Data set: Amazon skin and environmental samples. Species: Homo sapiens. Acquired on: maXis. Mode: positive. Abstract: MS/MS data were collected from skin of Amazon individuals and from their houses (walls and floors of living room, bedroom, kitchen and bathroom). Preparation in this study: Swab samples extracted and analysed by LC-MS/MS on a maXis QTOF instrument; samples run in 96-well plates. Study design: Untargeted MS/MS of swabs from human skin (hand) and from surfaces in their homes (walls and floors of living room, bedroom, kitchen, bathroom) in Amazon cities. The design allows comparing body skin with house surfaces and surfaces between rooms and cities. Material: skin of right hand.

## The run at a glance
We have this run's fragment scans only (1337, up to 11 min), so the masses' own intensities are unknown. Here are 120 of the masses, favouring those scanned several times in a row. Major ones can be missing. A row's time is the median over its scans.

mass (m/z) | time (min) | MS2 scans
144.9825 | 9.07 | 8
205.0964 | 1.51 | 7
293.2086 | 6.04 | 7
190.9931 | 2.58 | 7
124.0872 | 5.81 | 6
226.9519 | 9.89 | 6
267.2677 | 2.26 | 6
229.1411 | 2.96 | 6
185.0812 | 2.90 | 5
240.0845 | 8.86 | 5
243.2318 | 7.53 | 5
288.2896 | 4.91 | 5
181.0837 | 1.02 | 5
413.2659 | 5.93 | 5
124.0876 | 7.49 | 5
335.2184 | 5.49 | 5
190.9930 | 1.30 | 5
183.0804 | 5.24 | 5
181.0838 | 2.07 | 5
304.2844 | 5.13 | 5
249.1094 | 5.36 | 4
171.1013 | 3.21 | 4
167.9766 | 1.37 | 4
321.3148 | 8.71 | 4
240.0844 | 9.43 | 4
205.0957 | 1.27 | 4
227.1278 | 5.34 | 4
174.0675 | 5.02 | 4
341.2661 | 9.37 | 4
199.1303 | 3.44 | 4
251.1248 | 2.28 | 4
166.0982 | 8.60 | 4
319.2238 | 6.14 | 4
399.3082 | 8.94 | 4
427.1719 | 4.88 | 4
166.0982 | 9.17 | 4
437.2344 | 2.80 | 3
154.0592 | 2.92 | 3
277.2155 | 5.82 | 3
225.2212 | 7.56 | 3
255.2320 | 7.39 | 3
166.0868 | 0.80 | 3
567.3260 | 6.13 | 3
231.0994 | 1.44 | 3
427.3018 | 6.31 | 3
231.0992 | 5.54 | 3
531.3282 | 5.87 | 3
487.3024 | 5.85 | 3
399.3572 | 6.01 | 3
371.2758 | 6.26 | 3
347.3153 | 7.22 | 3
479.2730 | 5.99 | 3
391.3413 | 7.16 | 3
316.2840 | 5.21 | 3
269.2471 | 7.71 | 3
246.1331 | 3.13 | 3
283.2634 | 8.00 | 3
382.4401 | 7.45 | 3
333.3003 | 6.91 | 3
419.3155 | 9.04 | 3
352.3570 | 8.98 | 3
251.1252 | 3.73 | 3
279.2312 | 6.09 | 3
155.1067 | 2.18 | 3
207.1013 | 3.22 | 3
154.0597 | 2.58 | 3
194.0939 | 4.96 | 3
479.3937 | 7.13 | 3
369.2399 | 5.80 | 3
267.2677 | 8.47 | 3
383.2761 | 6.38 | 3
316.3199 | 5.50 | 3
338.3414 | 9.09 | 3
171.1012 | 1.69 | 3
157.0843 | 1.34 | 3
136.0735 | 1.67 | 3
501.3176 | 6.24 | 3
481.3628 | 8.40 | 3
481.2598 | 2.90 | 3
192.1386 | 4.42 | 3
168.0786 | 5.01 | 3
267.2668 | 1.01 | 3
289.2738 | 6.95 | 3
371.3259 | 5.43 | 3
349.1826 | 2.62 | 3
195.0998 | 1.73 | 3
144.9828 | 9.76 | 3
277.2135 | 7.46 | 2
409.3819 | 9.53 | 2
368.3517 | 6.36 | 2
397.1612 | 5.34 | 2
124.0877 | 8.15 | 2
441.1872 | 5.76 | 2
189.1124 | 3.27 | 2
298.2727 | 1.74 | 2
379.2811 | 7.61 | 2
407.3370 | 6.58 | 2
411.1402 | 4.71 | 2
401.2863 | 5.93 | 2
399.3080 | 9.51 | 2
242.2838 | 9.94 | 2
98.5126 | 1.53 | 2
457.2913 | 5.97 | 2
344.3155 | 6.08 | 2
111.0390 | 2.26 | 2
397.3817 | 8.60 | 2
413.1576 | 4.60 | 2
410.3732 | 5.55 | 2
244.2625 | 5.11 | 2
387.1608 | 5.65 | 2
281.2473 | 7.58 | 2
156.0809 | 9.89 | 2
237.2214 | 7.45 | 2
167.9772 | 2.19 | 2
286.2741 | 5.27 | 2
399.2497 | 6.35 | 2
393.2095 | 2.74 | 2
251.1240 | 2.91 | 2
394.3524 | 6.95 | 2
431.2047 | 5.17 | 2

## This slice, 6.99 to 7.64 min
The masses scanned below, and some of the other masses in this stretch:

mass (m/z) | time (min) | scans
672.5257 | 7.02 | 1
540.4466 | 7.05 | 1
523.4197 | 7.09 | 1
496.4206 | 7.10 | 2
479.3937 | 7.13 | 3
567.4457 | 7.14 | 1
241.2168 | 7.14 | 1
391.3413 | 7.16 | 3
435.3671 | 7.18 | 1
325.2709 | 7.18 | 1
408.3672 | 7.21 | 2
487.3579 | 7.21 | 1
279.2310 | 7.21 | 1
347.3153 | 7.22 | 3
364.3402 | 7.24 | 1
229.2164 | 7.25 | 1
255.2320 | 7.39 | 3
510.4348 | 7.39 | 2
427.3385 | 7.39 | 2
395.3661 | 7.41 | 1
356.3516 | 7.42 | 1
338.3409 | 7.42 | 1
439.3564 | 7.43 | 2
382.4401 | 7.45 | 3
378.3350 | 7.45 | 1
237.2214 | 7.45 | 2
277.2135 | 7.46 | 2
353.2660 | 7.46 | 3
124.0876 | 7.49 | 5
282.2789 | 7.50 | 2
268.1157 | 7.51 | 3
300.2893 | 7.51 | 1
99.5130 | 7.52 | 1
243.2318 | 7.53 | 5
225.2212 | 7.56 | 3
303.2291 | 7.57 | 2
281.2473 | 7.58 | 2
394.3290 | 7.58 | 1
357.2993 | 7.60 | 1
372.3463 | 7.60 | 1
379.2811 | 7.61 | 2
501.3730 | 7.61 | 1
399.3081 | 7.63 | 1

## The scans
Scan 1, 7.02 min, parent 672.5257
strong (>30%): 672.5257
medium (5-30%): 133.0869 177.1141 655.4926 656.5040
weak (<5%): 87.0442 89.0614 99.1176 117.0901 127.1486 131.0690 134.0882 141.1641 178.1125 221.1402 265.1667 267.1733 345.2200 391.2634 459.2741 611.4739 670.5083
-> Ion formula probably C34H74NO11+. (p = 0.74).
Fragment ions:
87.0442: C4H7O2+
99.1176: C7H15+
117.0901: C6H13O2+
127.1486: C9H19+
133.0869: C6H13O3+
141.1641: C10H21+
177.1141: C11H15NO+•
221.1402: C13H19NO2+•
265.1667: C15H23NO3+•
267.1733: C19H23O+
611.4739: C32H67O10+
672.5257: precursor

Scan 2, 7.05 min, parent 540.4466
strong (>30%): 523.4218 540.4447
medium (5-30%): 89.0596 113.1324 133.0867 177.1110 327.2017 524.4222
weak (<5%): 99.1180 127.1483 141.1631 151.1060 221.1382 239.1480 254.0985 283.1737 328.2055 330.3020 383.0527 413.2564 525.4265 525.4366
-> Ion C28H62NO8+, likely [M+NH4]+ of C28H58O8; structure open. (p = 0.74).
Fragment ions:
113.1324: C8H17+
127.1483: C9H19+
141.1631: C10H21+
239.1480: C10H23O6+
283.1737: C12H27O7+
327.2017: C14H31O8+
523.4218: C28H59O8+
540.4447: precursor
Chance of each structure for C28H58O8 [M+NH4]+:
CCCCCCCCCCCCCCOCCOCCOCCOCCOCCOCCOCCO 38%
not listed 62%

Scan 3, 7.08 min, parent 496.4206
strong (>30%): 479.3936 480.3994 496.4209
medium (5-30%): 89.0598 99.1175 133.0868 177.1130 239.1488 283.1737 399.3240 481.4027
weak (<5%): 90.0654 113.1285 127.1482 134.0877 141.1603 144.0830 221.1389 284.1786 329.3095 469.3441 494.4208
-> [M+NH4]+ of C26H54O7; a weak lead is 3,6,9,12,15,18-Hexaoxadotriacontan-1-ol, CCCCCCCCCCCCCCOCCOCCOCCOCCOCCOCCO or something close to it. (p = 0.52).
Fragment ions:
99.1175: C7H15+
127.1482: C9H19+
239.1488: C10H23O6+
283.1737: C12H27O7+
479.3936: C26H55O7+
496.4209: precursor
Chance of each structure for C26H54O7 [M+NH4]+:
3,6,9,12,15,18-Hexaoxadotriacontan-1-ol, CCCCCCCCCCCCCCOCCOCCOCCOCCOCCOCCO 37%
not listed 63%

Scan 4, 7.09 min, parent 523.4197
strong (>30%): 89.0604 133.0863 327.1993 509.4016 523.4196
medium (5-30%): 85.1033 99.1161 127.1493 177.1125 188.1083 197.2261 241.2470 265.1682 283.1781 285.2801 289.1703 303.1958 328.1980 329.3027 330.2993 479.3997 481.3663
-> Elutes with scan 2, and together they fit one molecule, C28H58O8, as [M+NH4]+ there and [M+H]+ here. That would make the ion C28H59O8+.
Fragment ions:
99.1161: C7H15+
197.2261: C14H29+
285.2801: C18H37O2+
327.1993: C14H31O8+
509.4016: C27H57O8+
523.4196: precursor
Chance of each structure for C28H58O8 [M+H]+:
CCCCCCCCCCCCCCOCCOCCOCCOCCOCCOCCOCCO 38%
CC(C)(C)OCCCCCCCCCCCCOCCOCCOCCOCCOCCOCCO 10%
not listed 52%

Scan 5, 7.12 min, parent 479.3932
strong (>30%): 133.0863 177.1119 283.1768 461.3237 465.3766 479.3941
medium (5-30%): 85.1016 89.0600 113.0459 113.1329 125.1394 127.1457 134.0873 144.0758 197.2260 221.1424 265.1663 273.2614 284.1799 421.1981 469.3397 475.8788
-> Appears at about the same time as scan 3, and the two masses fit one molecule, C26H54O7, as [M+NH4]+ there and [M+H]+ here. That would make the ion C26H55O7+.
Fragment ions:
85.1016: C6H13+
113.1329: C8H17+
197.2260: C14H29+
265.1663: C12H25O6+
283.1768: C12H27O7+
465.3766: C25H53O7+
479.3941: precursor
Chance of each structure for C26H54O7 [M+H]+:
3,6,9,12,15,18-Hexaoxadotriacontan-1-ol, CCCCCCCCCCCCCCOCCOCCOCCOCCOCCOCCO 37%
not listed 63%

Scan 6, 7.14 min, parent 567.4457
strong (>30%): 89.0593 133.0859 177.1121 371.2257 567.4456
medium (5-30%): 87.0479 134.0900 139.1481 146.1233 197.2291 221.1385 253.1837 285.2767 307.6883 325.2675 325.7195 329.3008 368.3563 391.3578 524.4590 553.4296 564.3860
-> Ion formula probably C30H63O9+.

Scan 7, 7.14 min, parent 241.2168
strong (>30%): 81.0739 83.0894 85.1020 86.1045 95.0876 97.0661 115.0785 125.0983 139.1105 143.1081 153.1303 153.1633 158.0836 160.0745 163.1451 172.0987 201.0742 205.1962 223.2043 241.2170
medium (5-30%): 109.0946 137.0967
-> The ion is C15H29O2+. Much of the strong signal is not assigned to this ion.

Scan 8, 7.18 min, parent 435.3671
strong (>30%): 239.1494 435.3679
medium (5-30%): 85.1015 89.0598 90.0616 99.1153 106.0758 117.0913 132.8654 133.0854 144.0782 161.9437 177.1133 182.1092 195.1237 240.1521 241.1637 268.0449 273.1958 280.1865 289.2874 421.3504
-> Ion C24H51O6+, likely [M+H]+ of C24H50O6; structure open. (p = 0.80).
Fragment ions:
85.1015: C6H13+
117.0913: C6H13O2+
195.1237: C8H19O5+
239.1494: C10H23O6+
289.2874: C21H37+
421.3504: C23H49O6+
435.3679: precursor
Chance of each structure for C24H50O6 [M+H]+:
CCCCCCCCCCCCCCOCCOCCOCCOCCOCCO 45%
CCCCCCCCOCCOCCOCCOCCOCCOCCCCCC 10%
CCCCCCCOCCOCCOCCOCCOCCOCCCCCCC 3%
not listed 42%

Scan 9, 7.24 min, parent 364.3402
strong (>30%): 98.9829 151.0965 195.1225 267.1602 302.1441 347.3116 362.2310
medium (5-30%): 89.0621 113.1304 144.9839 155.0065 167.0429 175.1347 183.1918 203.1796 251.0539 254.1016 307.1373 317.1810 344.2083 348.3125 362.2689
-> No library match. No formula scored well. Losses from the precursor: NH3 to 347.3116.

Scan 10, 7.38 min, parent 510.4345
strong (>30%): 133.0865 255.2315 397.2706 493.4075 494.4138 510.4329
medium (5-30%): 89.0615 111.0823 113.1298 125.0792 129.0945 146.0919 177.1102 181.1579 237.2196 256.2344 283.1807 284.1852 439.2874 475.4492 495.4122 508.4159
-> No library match. No formula scored well. Losses from the precursor: NH3 to 493.4075. Low-mass fragments fit 146.0919 C5H12N3O2+, 133.0865 C6H13O3+.

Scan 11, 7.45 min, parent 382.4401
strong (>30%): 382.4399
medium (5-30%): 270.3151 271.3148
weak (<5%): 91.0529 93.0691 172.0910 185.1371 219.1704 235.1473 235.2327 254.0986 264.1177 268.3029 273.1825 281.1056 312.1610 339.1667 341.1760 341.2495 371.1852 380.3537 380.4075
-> Ion formula probably C26H56N+. This scan alone may not settle the call.

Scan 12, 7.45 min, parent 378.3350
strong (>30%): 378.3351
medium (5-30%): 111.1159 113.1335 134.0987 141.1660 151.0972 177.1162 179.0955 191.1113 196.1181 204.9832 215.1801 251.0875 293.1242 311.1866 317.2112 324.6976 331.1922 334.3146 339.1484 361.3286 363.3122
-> The ion is C22H45NNaO2+. This ion alone may not settle the call.

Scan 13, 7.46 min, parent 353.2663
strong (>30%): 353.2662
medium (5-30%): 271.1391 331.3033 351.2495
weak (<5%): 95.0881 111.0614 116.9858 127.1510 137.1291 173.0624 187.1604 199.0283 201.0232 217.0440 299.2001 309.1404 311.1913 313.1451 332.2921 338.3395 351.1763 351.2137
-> The ion is C19H38NaO4+. This ion alone may not settle the call.

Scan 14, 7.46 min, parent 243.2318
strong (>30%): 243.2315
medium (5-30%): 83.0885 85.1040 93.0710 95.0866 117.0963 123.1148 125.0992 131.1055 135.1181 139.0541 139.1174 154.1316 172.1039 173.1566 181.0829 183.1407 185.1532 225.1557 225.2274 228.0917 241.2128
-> Ion formula probably C15H31O2+. Much of the strong signal is not assigned to this ion.

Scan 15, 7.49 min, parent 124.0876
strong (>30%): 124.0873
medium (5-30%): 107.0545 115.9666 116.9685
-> Ion formula probably C6H10N3+. This scan alone may not settle the call.

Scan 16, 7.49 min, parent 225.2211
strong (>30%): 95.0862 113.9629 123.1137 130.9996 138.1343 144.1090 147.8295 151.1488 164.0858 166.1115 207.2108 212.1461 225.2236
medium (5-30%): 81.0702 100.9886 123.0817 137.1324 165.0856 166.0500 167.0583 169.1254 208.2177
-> Ion formula probably C15H29O+. Much of the strong signal is not assigned to this ion.

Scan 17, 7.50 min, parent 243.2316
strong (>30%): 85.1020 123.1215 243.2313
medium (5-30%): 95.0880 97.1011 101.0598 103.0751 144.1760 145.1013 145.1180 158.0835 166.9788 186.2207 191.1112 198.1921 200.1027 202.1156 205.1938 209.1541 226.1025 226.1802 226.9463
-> Ion formula probably C15H31O2+.

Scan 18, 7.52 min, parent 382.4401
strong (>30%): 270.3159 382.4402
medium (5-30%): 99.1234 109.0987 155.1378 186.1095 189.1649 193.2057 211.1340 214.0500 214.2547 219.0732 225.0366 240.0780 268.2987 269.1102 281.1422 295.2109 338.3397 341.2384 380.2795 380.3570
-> Ion formula probably C26H56N+.

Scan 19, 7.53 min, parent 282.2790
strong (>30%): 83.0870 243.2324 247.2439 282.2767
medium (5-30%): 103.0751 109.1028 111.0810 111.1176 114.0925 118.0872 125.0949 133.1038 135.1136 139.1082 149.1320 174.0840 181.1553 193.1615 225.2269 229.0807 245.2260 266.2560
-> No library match. No formula scored well. Low-mass fragments fit 111.1176 C8H15+, 111.0810 C7H11O+.

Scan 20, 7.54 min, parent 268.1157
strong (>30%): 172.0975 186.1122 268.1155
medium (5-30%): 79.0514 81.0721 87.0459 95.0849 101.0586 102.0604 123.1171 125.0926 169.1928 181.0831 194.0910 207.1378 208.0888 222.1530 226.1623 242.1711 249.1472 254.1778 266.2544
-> Ion formula probably C11H19NNaO5+.

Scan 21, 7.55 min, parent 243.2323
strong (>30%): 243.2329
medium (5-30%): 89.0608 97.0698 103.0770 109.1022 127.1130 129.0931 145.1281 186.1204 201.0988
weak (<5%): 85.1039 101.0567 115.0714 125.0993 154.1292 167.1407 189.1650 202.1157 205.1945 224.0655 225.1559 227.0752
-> The ion is C15H31O2+.

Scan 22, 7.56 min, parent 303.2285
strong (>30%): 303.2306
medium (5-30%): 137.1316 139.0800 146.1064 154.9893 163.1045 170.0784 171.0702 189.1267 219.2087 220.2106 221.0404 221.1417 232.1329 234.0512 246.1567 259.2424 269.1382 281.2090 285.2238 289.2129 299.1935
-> The ion is C18H32NaO2+. This ion alone may not settle the call.

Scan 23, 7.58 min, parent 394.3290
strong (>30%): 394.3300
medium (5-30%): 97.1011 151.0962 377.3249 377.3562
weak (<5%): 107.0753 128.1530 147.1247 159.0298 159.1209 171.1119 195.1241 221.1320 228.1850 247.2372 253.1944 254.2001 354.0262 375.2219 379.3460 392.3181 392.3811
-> The ion is C22H45NNaO3+. This ion alone may not settle the call.

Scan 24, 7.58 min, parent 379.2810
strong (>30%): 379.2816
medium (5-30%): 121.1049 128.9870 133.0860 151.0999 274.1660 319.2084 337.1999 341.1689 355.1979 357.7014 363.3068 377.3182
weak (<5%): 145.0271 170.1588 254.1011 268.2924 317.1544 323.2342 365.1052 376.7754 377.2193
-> The ion is C21H40NaO4+. This ion alone may not settle the call.

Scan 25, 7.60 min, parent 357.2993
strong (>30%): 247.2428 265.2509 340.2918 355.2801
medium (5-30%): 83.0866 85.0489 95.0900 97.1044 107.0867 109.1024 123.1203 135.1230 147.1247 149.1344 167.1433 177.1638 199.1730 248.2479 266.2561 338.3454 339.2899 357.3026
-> Tentatively the lipid MG 18:1 (C21H40O4, [M+H]+).

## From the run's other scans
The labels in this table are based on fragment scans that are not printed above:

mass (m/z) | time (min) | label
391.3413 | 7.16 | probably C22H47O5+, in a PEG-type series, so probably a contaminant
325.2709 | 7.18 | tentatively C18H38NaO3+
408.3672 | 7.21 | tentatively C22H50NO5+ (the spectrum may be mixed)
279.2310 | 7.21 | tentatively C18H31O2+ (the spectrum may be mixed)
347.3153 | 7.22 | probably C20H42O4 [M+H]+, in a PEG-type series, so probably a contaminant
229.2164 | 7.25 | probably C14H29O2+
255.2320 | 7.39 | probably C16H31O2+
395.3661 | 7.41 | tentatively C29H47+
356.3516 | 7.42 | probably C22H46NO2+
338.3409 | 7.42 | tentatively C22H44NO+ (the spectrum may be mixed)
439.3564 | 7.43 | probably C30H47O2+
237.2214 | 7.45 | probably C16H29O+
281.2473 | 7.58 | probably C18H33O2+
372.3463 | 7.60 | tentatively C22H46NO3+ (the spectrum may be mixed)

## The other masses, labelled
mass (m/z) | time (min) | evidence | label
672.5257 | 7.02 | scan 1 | tentatively C34H74NO11+
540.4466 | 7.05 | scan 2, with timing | probably [M+NH4]+ of the molecule that gives 523.4197 (C28H58O8), in a PEG-type series, so probably a contaminant
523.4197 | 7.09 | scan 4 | probably C28H58O8 [M+H]+, in a PEG-type series, so probably a contaminant
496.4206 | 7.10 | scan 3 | tentatively 3,6,9,12,15,18-Hexaoxadotriacontan-1-ol or an isomer, C26H54O7 [M+NH4]+, usually a lab contaminant
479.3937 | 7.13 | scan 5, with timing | probably [M+H]+ of the molecule that gives 496.4206 (tentatively 3,6,9,12,15,18-Hexaoxadotriacontan-1-ol or an isomer), usually a lab contaminant
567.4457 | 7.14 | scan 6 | tentatively C30H63O9+, in a PEG-type series, so probably a contaminant
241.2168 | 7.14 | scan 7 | probably C15H29O2+ (the spectrum may be mixed)
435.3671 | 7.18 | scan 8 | probably C24H50O6 [M+H]+, in a PEG-type series, so probably a contaminant
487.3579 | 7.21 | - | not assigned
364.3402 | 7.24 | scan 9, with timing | probably [M+NH4]+ of the molecule that gives 347.3153 (C20H42O4), in a PEG-type series, so probably a contaminant
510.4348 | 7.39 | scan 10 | not assigned
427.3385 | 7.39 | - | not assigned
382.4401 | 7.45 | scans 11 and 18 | tentatively C26H56N+
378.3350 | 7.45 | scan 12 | probably C22H45NNaO2+
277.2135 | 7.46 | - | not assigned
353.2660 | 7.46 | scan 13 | probably C19H38NaO4+
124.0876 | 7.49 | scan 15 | tentatively C6H10N3+
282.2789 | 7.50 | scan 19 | not assigned
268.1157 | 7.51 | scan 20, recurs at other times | tentatively C11H19NNaO5+ (perhaps background, or a peak's tail)
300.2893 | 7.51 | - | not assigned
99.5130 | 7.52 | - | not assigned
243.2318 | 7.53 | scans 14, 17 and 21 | tentatively C15H31O2+ (the spectrum may be mixed)
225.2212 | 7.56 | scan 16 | tentatively C15H29O+ (the spectrum may be mixed)
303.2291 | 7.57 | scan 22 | probably C18H32NaO2+
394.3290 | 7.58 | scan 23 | probably C22H45NNaO3+
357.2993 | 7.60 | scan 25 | tentatively MG 18:1, C21H40O4 [M+H]+
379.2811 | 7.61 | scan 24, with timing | probably [M+Na]+ of the molecule that gives 357.2993 (tentatively MG 18:1)
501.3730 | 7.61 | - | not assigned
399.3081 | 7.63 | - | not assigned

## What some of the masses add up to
- At 7.09 min, 2 masses probably come from one molecule, C28H58O8, in a PEG-type series, so probably a contaminant: 523.4197 [M+H]+ and 540.4466 [M+NH4]+.
- At 7.10 min, 2 masses probably come from one molecule, tentatively 3,6,9,12,15,18-Hexaoxadotriacontan-1-ol or an isomer (C26H54O7), usually a lab contaminant: 496.4206 [M+NH4]+ and 479.3937 [M+H]+.
- At 7.22 min, 2 masses probably come from one molecule, C20H42O4, in a PEG-type series, so probably a contaminant: 347.3153 [M+H]+ and 364.3402 [M+NH4]+.
- At 7.60 min, 2 masses probably come from one molecule, tentatively MG 18:1 (C21H40O4): 357.2993 [M+H]+ and 379.2811 [M+Na]+.